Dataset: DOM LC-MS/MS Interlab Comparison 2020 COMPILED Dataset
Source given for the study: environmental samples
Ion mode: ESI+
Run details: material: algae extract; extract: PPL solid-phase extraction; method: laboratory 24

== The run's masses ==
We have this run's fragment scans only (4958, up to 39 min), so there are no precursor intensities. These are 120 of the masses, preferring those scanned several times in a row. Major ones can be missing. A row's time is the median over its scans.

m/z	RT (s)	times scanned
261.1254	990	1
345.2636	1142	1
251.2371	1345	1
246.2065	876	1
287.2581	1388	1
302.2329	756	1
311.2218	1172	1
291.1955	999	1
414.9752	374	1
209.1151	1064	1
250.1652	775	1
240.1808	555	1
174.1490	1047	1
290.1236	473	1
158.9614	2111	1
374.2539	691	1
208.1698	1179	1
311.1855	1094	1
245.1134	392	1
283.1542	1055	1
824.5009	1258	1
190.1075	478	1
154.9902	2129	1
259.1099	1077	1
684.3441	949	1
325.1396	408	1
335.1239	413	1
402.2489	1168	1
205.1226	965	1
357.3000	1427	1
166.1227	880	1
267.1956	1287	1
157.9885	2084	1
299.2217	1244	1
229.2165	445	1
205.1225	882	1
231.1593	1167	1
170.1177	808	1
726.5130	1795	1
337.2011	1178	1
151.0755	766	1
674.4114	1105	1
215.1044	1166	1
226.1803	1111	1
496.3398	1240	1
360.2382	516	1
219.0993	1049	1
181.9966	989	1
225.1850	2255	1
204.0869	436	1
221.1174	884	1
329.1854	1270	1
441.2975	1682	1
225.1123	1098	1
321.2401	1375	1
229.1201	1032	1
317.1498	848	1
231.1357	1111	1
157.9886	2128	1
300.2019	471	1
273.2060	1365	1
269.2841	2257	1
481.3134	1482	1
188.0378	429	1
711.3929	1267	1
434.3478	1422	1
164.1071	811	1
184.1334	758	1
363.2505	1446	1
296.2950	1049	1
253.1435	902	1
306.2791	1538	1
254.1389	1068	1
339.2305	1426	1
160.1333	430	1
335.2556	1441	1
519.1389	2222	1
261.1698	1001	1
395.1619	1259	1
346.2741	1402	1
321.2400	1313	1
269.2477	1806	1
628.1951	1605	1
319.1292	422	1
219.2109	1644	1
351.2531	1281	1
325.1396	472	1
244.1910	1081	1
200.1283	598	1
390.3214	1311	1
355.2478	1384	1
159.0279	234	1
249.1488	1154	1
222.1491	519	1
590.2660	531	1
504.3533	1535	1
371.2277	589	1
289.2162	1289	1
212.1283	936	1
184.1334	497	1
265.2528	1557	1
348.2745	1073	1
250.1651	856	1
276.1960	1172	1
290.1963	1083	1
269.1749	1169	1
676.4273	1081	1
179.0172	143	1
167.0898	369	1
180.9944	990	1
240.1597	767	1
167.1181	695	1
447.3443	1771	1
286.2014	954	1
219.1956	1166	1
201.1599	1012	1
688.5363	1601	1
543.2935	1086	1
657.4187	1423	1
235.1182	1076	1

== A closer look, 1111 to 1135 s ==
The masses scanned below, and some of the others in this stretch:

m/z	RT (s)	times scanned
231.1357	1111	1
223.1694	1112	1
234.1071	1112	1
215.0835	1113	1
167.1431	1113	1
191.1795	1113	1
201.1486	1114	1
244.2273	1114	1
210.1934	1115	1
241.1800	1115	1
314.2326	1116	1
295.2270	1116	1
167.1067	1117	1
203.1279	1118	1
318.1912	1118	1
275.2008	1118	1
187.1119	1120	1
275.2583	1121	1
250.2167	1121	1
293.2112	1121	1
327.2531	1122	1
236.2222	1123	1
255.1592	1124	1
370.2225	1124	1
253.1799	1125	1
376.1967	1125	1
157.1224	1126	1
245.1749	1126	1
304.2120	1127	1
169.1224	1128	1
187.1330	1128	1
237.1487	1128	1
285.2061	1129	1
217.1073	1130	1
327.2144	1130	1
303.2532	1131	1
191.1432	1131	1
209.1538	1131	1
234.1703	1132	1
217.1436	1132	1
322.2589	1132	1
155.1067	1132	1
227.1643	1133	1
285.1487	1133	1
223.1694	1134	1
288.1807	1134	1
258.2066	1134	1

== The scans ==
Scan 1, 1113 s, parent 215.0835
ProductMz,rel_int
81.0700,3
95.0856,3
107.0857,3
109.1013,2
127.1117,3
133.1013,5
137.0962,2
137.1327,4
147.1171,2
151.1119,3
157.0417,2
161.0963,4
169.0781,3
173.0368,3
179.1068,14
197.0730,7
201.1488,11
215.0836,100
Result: Ion C11H16ClO2+, likely [M+H]+ of C11H15ClO2; structure open.
Fragment ions: 215.0836: C11H16ClO2+ precursor; 197.0730: C11H14ClO+ (H2O lost); 179.1068: C11H15O2+ (HCl lost); 173.0368: C8H10ClO2+ (C3H6 lost); 169.0781: C10H14Cl+ (CH2O2 lost); 161.0963: C11H13O+; 157.0417: C8H10ClO+ (C3H6O lost); 151.1119: C10H15O+ (CHClO lost); 147.1171: C11H15+ (HClO2 lost); 137.0962: C9H13O+ (C2H3ClO lost); 133.1013: C10H13+ (CH3ClO2 lost); 127.1117: C8H15O+ (C3HClO lost); 109.1013: C8H13+ (C3H3ClO2 lost); 107.0857: C8H11+ (C3H5ClO2 lost); 95.0856: C7H11+ (C4H5ClO2 lost); 81.0700: C6H9+ (C5H7ClO2 lost)

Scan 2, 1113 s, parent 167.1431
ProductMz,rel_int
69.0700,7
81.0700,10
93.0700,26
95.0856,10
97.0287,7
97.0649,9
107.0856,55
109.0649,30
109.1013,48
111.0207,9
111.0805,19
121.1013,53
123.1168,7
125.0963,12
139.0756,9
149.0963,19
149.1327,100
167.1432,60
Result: The ion is C11H19O+.
Fragment ions: 167.1432: C11H19O+ precursor; 149.1327: C11H17+ (H2O lost); 125.0963: C8H13O+ (C3H6 lost); 123.1168: C9H15+ (C2H4O lost); 111.0805: C7H11O+ (C4H8 lost); 109.1013: C8H13+ (C3H6O lost); 109.0649: C7H9O+ (C4H10 lost); 107.0856: C8H11+ (C3H8O lost); 97.0649: C6H9O+ (C5H10 lost); 95.0856: C7H11+ (C4H8O lost); 93.0700: C7H9+ (C4H10O lost); 81.0700: C6H9+ (C5H10O lost); 69.0700: C5H9+ (C6H10O lost)

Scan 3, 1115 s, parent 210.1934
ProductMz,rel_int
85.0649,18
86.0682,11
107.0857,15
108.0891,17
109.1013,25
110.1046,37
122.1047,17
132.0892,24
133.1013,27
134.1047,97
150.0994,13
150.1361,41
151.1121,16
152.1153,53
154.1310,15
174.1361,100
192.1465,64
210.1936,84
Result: The ion is C14H25O+. What was isolated is the M+1 isotope of that ion.

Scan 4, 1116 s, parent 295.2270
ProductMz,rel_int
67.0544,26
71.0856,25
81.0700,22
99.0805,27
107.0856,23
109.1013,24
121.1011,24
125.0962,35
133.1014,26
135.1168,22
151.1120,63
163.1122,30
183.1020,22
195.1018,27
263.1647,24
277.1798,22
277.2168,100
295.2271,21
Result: The ion is C18H31O3+.
Fragment ions: 295.2271: C18H31O3+ precursor; 277.2168: C18H29O2+ (H2O lost); 195.1018: C11H15O3+ (C7H16 lost); 183.1020: C10H15O3+ (C8H16 lost); 163.1122: C11H15O+ (C7H16O2 lost); 151.1120: C10H15O+ (C8H16O2 lost); 135.1168: C10H15+ (C8H16O3 lost); 133.1014: C10H13+ (C8H18O3 lost); 125.0962: C8H13O+ (C10H18O2 lost); 109.1013: C8H13+ (C10H18O3 lost); 107.0856: C8H11+ (C10H20O3 lost); 99.0805: C6H11O+ (C12H20O2 lost); 81.0700: C6H9+; 71.0856: C5H11+; 67.0544: C5H7+

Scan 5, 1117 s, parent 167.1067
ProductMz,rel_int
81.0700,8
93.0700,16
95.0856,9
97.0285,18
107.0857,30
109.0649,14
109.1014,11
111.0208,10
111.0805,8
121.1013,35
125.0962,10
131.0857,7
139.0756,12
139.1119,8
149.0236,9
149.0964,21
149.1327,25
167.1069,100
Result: The ion is C10H15O2+.
Fragment ions: 167.1069: C10H15O2+ precursor; 149.0964: C10H13O+ (H2O lost); 139.1119: C9H15O+ (CO lost); 139.0756: C8H11O2+ (C2H4 lost); 131.0857: C10H11+ (2 H2O lost); 125.0962: C8H13O+ (C2H2O lost); 111.0805: C7H11O+ (C3H4O lost); 109.1014: C8H13+ (C2H2O2 lost); 109.0649: C7H9O+ (C3H6O lost); 107.0857: C8H11+ (C2H4O2 lost); 97.0285: C5H5O2+ (C5H10 lost); 95.0856: C7H11+ (C3H4O2 lost); 93.0700: C7H9+ (C3H6O2 lost); 81.0700: C6H9+ (C4H6O2 lost)

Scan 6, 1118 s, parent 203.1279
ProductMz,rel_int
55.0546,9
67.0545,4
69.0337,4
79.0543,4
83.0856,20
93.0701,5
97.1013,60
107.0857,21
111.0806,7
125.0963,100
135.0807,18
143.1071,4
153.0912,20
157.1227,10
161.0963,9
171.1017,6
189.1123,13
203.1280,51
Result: The ion is C10H19O4+.
Fragment ions: 203.1280: C10H19O4+ precursor; 189.1123: C9H17O4+ (CH2 lost); 171.1017: C9H15O3+ (CH4O lost); 157.1227: C9H17O2+ (CH2O2 lost); 153.0912: C9H13O2+; 135.0807: C9H11O+; 125.0963: C8H13O+ (C2H6O3 lost); 111.0806: C7H11O+ (C3H8O3 lost); 107.0857: C8H11+; 97.1013: C7H13+ (C3H6O4 lost); 93.0701: C7H9+; 83.0856: C6H11+ (C4H8O4 lost); 79.0543: C6H7+; 55.0546: C4H7+ (C6H12O4 lost)

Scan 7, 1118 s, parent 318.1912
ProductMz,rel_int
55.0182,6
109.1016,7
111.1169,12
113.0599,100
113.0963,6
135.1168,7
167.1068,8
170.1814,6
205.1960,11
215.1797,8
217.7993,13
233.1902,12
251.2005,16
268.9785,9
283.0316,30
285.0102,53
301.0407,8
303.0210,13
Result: Ion formula probably C15H28NO6+. Another ion of the same compound would help confirm this.

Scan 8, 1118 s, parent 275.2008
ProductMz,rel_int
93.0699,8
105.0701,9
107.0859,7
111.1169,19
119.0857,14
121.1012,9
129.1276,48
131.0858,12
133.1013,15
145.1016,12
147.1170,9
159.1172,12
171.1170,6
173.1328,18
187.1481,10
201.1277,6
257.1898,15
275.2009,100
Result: The ion is C18H27O2+.
Fragment ions: 275.2009: C18H27O2+ precursor; 257.1898: C18H25O+ (H2O lost); 201.1277: C14H17O+ (C4H10O lost); 187.1481: C14H19+ (C4H8O2 lost); 173.1328: C13H17+ (C5H10O2 lost); 171.1170: C13H15+ (C5H12O2 lost); 159.1172: C12H15+ (C6H12O2 lost); 147.1170: C11H15+ (C7H12O2 lost); 145.1016: C11H13+ (C7H14O2 lost); 133.1013: C10H13+ (C8H14O2 lost); 131.0858: C10H11+ (C8H16O2 lost); 129.1276: C8H17O+ (C10H10O lost); 119.0857: C9H11+ (C9H16O2 lost); 111.1169: C8H15+ (C10H12O2 lost); 107.0859: C8H11+ (C10H16O2 lost); 105.0701: C8H9+ (C10H18O2 lost); 93.0699: C7H9+ (C11H18O2 lost)

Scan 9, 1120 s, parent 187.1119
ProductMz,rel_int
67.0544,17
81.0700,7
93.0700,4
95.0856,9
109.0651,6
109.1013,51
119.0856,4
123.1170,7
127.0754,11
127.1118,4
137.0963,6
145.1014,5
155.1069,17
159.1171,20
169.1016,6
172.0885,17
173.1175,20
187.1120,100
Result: Ion C13H15O+, likely [M+H]+ of C13H14O; structure open.

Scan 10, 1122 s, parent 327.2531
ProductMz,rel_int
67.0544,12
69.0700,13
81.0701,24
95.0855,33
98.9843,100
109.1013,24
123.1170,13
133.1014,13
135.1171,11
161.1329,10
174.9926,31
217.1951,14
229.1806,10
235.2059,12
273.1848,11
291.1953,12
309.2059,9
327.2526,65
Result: The ion is C19H35O4+.
Fragment ions: 327.2526: C19H35O4+ precursor; 235.2059: C16H27O+ (C3H8O3 lost); 229.1806: C13H25O3+ (C6H10O lost); 217.1951: C16H25+; 161.1329: C12H17+; 135.1171: C10H15+ (C9H20O4 lost); 133.1014: C10H13+; 123.1170: C9H15+; 109.1013: C8H13+; 95.0855: C7H11+; 81.0701: C6H9+; 69.0700: C5H9+; 67.0544: C5H7+

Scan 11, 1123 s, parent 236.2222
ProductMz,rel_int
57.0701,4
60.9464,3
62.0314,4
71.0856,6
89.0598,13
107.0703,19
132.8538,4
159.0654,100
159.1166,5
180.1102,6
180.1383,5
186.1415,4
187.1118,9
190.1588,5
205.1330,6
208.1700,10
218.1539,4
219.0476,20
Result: The ion is C12H30NO3+. A better scan would help confirm this. Some main peaks are unassigned, so the spectrum may be mixed.

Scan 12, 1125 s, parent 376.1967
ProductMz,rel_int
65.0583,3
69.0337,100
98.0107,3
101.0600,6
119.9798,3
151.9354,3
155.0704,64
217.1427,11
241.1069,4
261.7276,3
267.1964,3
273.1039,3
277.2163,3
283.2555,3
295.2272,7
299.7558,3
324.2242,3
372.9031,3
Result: Formula candidates: C17H30NO8+ 0.76. The first would be C17H26O8 as [M+NH4]+. Under C17H30NO8+: assigned product ions: 155.0704 C8H11O3+, 101.0600 C5H9O2+, 69.0337 C4H5O+.

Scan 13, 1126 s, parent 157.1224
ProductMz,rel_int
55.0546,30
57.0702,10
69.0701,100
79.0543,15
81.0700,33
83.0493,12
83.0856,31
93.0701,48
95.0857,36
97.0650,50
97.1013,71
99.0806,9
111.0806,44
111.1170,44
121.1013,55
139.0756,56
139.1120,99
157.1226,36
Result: Ion C9H17O2+, likely [M+H]+ of C9H16O2; structure open.
Fragment ions: 157.1226: C9H17O2+ precursor; 139.1120: C9H15O+ (H2O lost); 111.1170: C8H15+ (CH2O2 lost); 111.0806: C7H11O+ (C2H6O lost); 99.0806: C6H11O+ (C3H6O lost); 97.1013: C7H13+ (C2H4O2 lost); 97.0650: C6H9O+ (C3H8O lost); 95.0857: C7H11+ (C2H6O2 lost); 93.0701: C7H9+; 83.0856: C6H11+ (C3H6O2 lost); 83.0493: C5H7O+ (C4H10O lost); 81.0700: C6H9+ (C3H8O2 lost); 79.0543: C6H7+; 69.0701: C5H9+ (C4H8O2 lost); 57.0702: C4H9+ (C5H8O2 lost); 55.0546: C4H7+ (C5H10O2 lost)
Ranked candidates for C9H16O2 [M+H]+: 0.03 Hept-trans-2-en-1-yl acetate, CCCCC=CCOC(C)=O; 0.03 hex-2-en-1-yl propanoate, CCCC=CCOC(=O)CC; 0.03 Delta-nonalactone, CCCCC1CCCC(=O)O1; 0.03 Allyl hexanoate, C=CCOC(=O)CCCCC; 0.88 none of these

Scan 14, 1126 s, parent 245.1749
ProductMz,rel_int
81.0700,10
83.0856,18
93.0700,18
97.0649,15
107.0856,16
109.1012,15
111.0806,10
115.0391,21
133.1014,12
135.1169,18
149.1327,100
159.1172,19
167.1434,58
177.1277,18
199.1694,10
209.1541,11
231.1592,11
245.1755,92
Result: Ion C13H25O4+, likely [M+H]+ of C13H24O4; structure open.
Fragment ions: 245.1755: C13H25O4+ precursor; 231.1592: C12H23O4+ (CH2 lost); 209.1541: C13H21O2+ (2 H2O lost); 199.1694: C12H23O2+ (CH2O2 lost); 177.1277: C12H17O+; 167.1434: C11H19O+ (C2H6O3 lost); 159.1172: C12H15+; 149.1327: C11H17+; 135.1169: C10H15+; 133.1014: C10H13+; 115.0391: C5H7O3+ (C8H18O lost); 111.0806: C7H11O+ (C6H14O3 lost); 109.1012: C8H13+ (C5H12O4 lost); 107.0856: C8H11+; 97.0649: C6H9O+ (C7H16O3 lost); 93.0700: C7H9+; 83.0856: C6H11+ (C7H14O4 lost); 81.0700: C6H9+ (C7H16O4 lost)
Ranked candidates for C13H24O4 [M+H]+: 0.08 12-methoxy-12-oxododecanoic acid, COC(=O)CCCCCCCCCCC(=O)O; 0.03 Brassylic acid, O=C(O)CCCCCCCCCCCC(=O)O; 0.89 none of these

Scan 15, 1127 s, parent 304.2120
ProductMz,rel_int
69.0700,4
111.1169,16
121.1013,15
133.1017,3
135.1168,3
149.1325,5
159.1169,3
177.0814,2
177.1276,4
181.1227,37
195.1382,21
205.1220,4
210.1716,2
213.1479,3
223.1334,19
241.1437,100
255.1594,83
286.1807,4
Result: Ion C15H30NO5+, likely [M+NH4]+ of C15H26O5; structure open.
Fragment ions: 255.1594: C14H23O4+; 241.1437: C13H21O4+; 223.1334: C13H19O3+; 195.1382: C12H19O2+; 149.1325: C11H17+; 111.1169: C8H15+ (C7H15NO5 lost); 69.0700: C5H9+

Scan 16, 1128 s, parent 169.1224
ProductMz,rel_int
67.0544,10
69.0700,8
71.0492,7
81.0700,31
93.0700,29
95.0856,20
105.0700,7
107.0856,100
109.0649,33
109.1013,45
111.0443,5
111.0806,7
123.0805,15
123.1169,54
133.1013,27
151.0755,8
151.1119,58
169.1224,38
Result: The ion is C10H17O2+.
Fragment ions: 169.1224: C10H17O2+ precursor; 151.1119: C10H15O+ (H2O lost); 133.1013: C10H13+ (2 H2O lost); 123.1169: C9H15+ (CH2O2 lost); 123.0805: C8H11O+ (C2H6O lost); 111.0806: C7H11O+ (C3H6O lost); 111.0443: C6H7O2+ (C4H10 lost); 109.1013: C8H13+ (C2H4O2 lost); 109.0649: C7H9O+ (C3H8O lost); 107.0856: C8H11+ (C2H6O2 lost); 105.0700: C8H9+; 95.0856: C7H11+ (C3H6O2 lost); 93.0700: C7H9+ (C3H8O2 lost); 81.0700: C6H9+ (C4H8O2 lost); 71.0492: C4H7O+ (C6H10O lost); 69.0700: C5H9+ (C5H8O2 lost); 67.0544: C5H7+ (C5H10O2 lost)

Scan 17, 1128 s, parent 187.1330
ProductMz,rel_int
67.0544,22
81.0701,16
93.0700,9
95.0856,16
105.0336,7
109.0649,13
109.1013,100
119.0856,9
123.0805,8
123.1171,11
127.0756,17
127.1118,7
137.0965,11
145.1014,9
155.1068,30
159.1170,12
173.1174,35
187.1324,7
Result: Ion C10H19O3+, likely [M+H]+ of C10H18O3; structure open.
Fragment ions: 187.1324: C10H19O3+ precursor; 173.1174: C9H17O3+ (CH2 lost); 155.1068: C9H15O2+ (CH4O lost); 137.0965: C9H13O+; 127.1118: C8H15O+ (C2H4O2 lost); 127.0756: C7H11O2+ (C3H8O lost); 123.1171: C9H15+ (CH2O2 + H2O lost); 123.0805: C8H11O+; 119.0856: C9H11+; 109.1013: C8H13+ (C2H6O3 lost); 109.0649: C7H9O+; 95.0856: C7H11+ (C3H8O3 lost); 93.0700: C7H9+; 81.0701: C6H9+ (C4H10O3 lost); 67.0544: C5H7+ (C5H12O3 lost)

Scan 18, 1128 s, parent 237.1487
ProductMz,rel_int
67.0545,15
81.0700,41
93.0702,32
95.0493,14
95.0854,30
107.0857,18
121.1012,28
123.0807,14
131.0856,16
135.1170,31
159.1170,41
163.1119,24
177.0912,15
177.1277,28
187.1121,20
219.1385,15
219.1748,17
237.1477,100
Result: The ion is C14H21O3+.
Fragment ions: 237.1477: C14H21O3+ precursor; 219.1385: C14H19O2+ (H2O lost); 187.1121: C13H15O+; 177.1277: C12H17O+ (C2H4O2 lost); 177.0912: C11H13O2+ (C3H8O lost); 163.1119: C11H15O+ (C3H6O2 lost); 159.1170: C12H15+ (C2H6O3 lost); 135.1170: C10H15+ (C4H6O3 lost); 131.0856: C10H11+ (C4H10O3 lost); 123.0807: C8H11O+ (C6H10O2 lost); 107.0857: C8H11+ (C6H10O3 lost); 95.0854: C7H11+ (C7H10O3 lost); 95.0493: C6H7O+ (C8H14O2 lost); 93.0702: C7H9+ (C7H12O3 lost); 81.0700: C6H9+ (C8H12O3 lost); 67.0545: C5H7+ (C9H14O3 lost)

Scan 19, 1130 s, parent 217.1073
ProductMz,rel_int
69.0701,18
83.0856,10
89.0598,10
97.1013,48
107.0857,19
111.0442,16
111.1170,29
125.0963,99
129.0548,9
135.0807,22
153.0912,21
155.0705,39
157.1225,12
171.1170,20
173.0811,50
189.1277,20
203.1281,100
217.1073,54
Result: The ion is C10H17O5+.
Fragment ions: 217.1073: C10H17O5+ precursor; 173.0811: C8H13O4+ (C2H4O lost); 155.0705: C8H11O3+ (C2H6O2 lost); 153.0912: C9H13O2+ (CH2O2 + H2O lost); 135.0807: C9H11O+; 129.0548: C6H9O3+ (C4H8O2 lost); 125.0963: C8H13O+ (C2H4O4 lost); 111.1170: C8H15+ (C2H2O5 lost); 111.0442: C6H7O2+ (C4H10O3 lost); 107.0857: C8H11+ (C2H6O5 lost); 97.1013: C7H13+ (C3H4O5 lost); 89.0598: C4H9O2+ (C6H8O3 lost); 83.0856: C6H11+ (C4H6O5 lost); 69.0701: C5H9+ (C5H8O5 lost)

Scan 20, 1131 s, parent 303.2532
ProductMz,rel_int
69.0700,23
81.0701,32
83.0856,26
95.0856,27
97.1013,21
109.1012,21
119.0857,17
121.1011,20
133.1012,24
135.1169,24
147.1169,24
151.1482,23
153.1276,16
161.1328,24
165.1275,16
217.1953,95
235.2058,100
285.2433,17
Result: Level 3: related to the [M+H]+ ion of Nephrosteranic acid, CCCCCCCCCCCC1OC(=O)C(C)C1C(=O)O, with +H4 (+4.0313 Da). That gives C17H34O4 ([M+H]+). Treat the relationship as a lead only.
Fragment ions: 285.2433: C17H33O3+ (H2O lost); 235.2058: C16H27O+; 217.1953: C16H25+; 161.1328: C12H17+; 151.1482: C11H19+; 147.1169: C11H15+; 135.1169: C10H15+; 133.1012: C10H13+; 119.0857: C9H11+; 109.1012: C8H13+; 97.1013: C7H13+; 95.0856: C7H11+; 83.0856: C6H11+; 81.0701: C6H9+; 69.0700: C5H9+

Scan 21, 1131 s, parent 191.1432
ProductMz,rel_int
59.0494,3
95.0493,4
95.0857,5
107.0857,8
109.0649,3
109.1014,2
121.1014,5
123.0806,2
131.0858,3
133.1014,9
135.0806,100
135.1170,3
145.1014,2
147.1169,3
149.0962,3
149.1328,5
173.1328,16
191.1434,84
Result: The ion is C13H19O+.
Fragment ions: 191.1434: C13H19O+ precursor; 173.1328: C13H17+ (H2O lost); 149.1328: C11H17+ (C2H2O lost); 135.0806: C9H11O+ (C4H8 lost); 133.1014: C10H13+ (C3H6O lost); 107.0857: C8H11+ (C5H8O lost); 95.0857: C7H11+ (C6H8O lost)

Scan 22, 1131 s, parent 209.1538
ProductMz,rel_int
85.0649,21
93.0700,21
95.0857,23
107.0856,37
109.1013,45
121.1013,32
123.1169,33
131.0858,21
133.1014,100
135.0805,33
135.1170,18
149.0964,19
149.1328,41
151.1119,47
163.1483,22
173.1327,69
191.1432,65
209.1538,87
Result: The ion is C13H21O2+.
Fragment ions: 209.1538: C13H21O2+ precursor; 191.1432: C13H19O+ (H2O lost); 173.1327: C13H17+ (2 H2O lost); 163.1483: C12H19+ (CH2O2 lost); 151.1119: C10H15O+ (C3H6O lost); 149.1328: C11H17+ (C2H4O2 lost); 149.0964: C10H13O+ (C3H8O lost); 135.1170: C10H15+ (C3H6O2 lost); 135.0805: C9H11O+ (C4H10O lost); 133.1014: C10H13+ (C3H8O2 lost); 131.0858: C10H11+; 123.1169: C9H15+ (C4H6O2 lost); 109.1013: C8H13+ (C5H8O2 lost); 107.0856: C8H11+ (C5H10O2 lost); 95.0857: C7H11+ (C6H10O2 lost); 93.0700: C7H9+ (C6H12O2 lost); 85.0649: C5H9O+ (C8H12O lost)

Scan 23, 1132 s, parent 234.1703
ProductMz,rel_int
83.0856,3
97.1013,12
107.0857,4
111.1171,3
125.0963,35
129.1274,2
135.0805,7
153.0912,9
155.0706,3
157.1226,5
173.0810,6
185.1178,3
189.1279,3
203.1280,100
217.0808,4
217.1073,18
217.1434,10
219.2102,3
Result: Ion C11H24NO4+, likely [M+NH4]+ of C11H20O4; structure open.
Fragment ions: 217.1434: C11H21O4+ (NH3 lost); 203.1280: C10H19O4+ (CH5N lost); 157.1226: C9H17O2+ (C2H7NO2 lost); 153.0912: C9H13O2+; 135.0805: C9H11O+; 125.0963: C8H13O+; 97.1013: C7H13+ (C4H11NO4 lost)
Ranked candidates for C11H20O4 [M+NH4]+: 0.06 Dimethyl azelate, COC(=O)CCCCCCCC(=O)OC; 0.05 dimethyl 2-hexylpropanedioate, CCCCCCC(C(=O)OC)C(=O)OC; 0.04 dimethyl 2-(4-methylpentyl)propanedioate, COC(=O)C(CCCC(C)C)C(=O)OC; 0.03 10-Methoxy-10-oxodecanoic acid, COC(=O)CCCCCCCCC(=O)O; 0.82 none of these

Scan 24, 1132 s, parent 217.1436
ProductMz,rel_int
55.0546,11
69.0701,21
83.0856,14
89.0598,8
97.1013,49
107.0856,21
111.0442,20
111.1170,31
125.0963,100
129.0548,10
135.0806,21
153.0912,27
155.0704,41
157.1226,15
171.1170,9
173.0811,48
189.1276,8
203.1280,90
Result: Ion C11H21O4+, likely [M+H]+ of C11H20O4; structure open.
Fragment ions: 203.1280: C10H19O4+ (CH2 lost); 173.0811: C8H13O4+ (C3H8 lost); 157.1226: C9H17O2+ (C2H4O2 lost); 155.0704: C8H11O3+; 153.0912: C9H13O2+; 135.0806: C9H11O+; 129.0548: C6H9O3+ (C5H12O lost); 125.0963: C8H13O+ (C3H8O3 lost); 111.1170: C8H15+ (C3H6O4 lost); 111.0442: C6H7O2+; 107.0856: C8H11+; 97.1013: C7H13+ (C4H8O4 lost); 89.0598: C4H9O2+ (C7H12O2 lost); 83.0856: C6H11+ (C5H10O4 lost); 69.0701: C5H9+ (C6H12O4 lost); 55.0546: C4H7+ (C7H14O4 lost)

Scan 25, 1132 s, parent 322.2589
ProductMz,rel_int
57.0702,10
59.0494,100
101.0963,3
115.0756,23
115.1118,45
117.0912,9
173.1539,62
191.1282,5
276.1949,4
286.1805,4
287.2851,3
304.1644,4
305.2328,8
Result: Ion C16H36NO5+, likely [M+NH4]+ of C16H32O5; structure open. Likely class: Organooxygen compounds.
Fragment ions: 305.2328: C16H33O5+ (NH3 lost); 191.1282: C9H19O4+ (C7H17NO lost); 173.1539: C10H21O2+ (C6H15NO3 lost); 117.0912: C6H13O2+; 115.1118: C7H15O+; 115.0756: C6H11O2+; 59.0494: C3H7O+; 57.0702: C4H9+

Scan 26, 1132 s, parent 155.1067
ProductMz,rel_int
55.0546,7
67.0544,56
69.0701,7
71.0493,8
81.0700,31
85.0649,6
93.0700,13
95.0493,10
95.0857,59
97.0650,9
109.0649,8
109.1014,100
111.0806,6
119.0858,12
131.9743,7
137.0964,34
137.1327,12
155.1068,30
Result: Ion C9H15O2+, likely [M+H]+ of C9H14O2; structure open.
Fragment ions: 155.1068: C9H15O2+ precursor; 137.0964: C9H13O+ (H2O lost); 119.0858: C9H11+ (2 H2O lost); 111.0806: C7H11O+ (C2H4O lost); 109.1014: C8H13+ (CH2O2 lost); 109.0649: C7H9O+ (C2H6O lost); 97.0650: C6H9O+ (C3H6O lost); 95.0857: C7H11+ (C2H4O2 lost); 95.0493: C6H7O+ (C3H8O lost); 93.0700: C7H9+ (C2H6O2 lost); 85.0649: C5H9O+ (C4H6O lost); 81.0700: C6H9+ (C3H6O2 lost); 71.0493: C4H7O+ (C5H8O lost); 69.0701: C5H9+ (C4H6O2 lost); 67.0544: C5H7+ (C4H8O2 lost); 55.0546: C4H7+ (C5H8O2 lost)
Ranked candidates for C9H14O2 [M+H]+: 0.18 5-pent-1-enyloxolan-2-one, CCCC=CC1CCC(=O)O1; 0.82 none of these

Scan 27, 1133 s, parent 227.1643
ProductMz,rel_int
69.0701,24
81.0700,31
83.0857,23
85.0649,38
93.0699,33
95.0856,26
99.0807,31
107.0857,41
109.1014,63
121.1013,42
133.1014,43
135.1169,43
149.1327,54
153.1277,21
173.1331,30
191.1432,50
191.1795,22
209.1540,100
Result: Ion C13H23O3+, likely [M+H]+ of C13H22O3; structure open.
Fragment ions: 209.1540: C13H21O2+ (H2O lost); 191.1432: C13H19O+ (2 H2O lost); 173.1331: C13H17+ (3 H2O lost); 153.1277: C10H17O+ (C3H6O2 lost); 149.1327: C11H17+ (C2H6O3 lost); 135.1169: C10H15+ (C3H8O3 lost); 133.1014: C10H13+; 109.1014: C8H13+ (C5H10O3 lost); 107.0857: C8H11+ (C5H12O3 lost); 99.0807: C6H11O+ (C7H12O2 lost); 95.0856: C7H11+ (C6H12O3 lost); 93.0699: C7H9+ (C6H14O3 lost); 85.0649: C5H9O+ (C8H14O2 lost); 83.0857: C6H11+ (C7H12O3 lost); 81.0700: C6H9+ (C7H14O3 lost); 69.0701: C5H9+ (C8H14O3 lost)

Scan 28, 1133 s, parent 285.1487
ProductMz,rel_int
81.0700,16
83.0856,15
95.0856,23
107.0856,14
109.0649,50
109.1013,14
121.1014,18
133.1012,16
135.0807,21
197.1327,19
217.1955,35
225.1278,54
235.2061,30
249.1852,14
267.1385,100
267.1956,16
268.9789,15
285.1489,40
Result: The ion is C18H21O3+.
Fragment ions: 285.1489: C18H21O3+ precursor; 267.1385: C18H19O2+ (H2O lost); 225.1278: C16H17O+ (C2H4O2 lost); 197.1327: C15H17+ (C3H4O3 lost); 135.0807: C9H11O+ (C9H10O2 lost); 133.1012: C10H13+ (C8H8O3 lost); 109.1013: C8H13+ (C10H8O3 lost); 109.0649: C7H9O+ (C11H12O2 lost); 107.0856: C8H11+ (C10H10O3 lost); 95.0856: C7H11+ (C11H10O3 lost); 83.0856: C6H11+; 81.0700: C6H9+

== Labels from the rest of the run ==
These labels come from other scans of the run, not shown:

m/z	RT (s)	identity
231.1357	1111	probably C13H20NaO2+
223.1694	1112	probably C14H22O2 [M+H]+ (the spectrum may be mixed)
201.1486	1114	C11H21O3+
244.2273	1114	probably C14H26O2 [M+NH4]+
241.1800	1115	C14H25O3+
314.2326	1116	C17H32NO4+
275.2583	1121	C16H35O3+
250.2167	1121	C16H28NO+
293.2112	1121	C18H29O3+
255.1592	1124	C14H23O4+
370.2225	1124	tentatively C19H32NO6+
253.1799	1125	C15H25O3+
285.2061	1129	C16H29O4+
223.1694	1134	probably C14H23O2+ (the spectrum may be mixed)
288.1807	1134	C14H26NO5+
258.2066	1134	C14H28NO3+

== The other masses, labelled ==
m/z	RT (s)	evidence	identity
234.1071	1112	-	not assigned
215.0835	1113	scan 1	probably C11H15ClO2 [M+H]+
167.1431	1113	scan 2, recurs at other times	C11H19O+ (perhaps background, or a peak's tail)
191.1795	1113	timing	probably [M+H-2H2O]+ of the molecule that gives 244.2273 (C14H26O2)
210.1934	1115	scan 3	perhaps an isotope peak of C14H25O+
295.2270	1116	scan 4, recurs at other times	C18H31O3+ (perhaps background, or a peak's tail)
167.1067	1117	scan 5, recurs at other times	C10H15O2+ (perhaps background, or a peak's tail)
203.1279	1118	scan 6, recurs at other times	C10H19O4+ (perhaps background, or a peak's tail)
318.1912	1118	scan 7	tentatively C15H28NO6+
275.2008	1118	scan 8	C18H27O2+
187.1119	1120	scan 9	probably C13H14O [M+H]+
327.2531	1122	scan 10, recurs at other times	C19H35O4+ (perhaps background, or a peak's tail)
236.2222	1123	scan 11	probably C12H30NO3+ (the spectrum may be mixed)
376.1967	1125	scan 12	not assigned
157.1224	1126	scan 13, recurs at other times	probably C9H16O2 [M+H]+ (perhaps background, or a peak's tail)
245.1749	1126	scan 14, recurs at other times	probably C13H24O4 [M+H]+ (perhaps background, or a peak's tail)
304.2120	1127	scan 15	probably C15H26O5 [M+NH4]+
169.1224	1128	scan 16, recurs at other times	C10H17O2+ (perhaps background, or a peak's tail)
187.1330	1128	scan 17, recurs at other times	probably C10H18O3 [M+H]+ (perhaps background, or a peak's tail)
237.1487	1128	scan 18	C14H21O3+
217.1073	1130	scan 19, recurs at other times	C10H17O5+ (perhaps background, or a peak's tail)
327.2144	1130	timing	probably [M+Na]+ of the molecule that gives 322.2589 (C16H32O5)
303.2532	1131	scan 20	probably C17H34O4 [M+H]+
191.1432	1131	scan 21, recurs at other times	C13H19O+ (perhaps background, or a peak's tail)
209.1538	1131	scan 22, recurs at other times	C13H21O2+ (perhaps background, or a peak's tail)
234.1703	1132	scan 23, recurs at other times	probably C11H20O4 [M+NH4]+ (perhaps background, or a peak's tail)
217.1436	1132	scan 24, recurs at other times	probably C11H20O4 [M+H]+ (perhaps background, or a peak's tail)
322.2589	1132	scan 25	probably C16H32O5 [M+NH4]+
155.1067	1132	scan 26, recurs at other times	probably C9H14O2 [M+H]+ (perhaps background, or a peak's tail)
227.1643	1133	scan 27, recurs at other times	probably C13H22O3 [M+H]+ (perhaps background, or a peak's tail)
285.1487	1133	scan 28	C18H21O3+

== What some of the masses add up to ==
- At 1114 s, 2 masses probably come from one molecule, C14H26O2: 244.2273 [M+NH4]+ and 191.1795 [M+H-2H2O]+.
- At 1132 s, 2 masses probably come from one molecule, C16H32O5: 322.2589 [M+NH4]+ and 327.2144 [M+Na]+.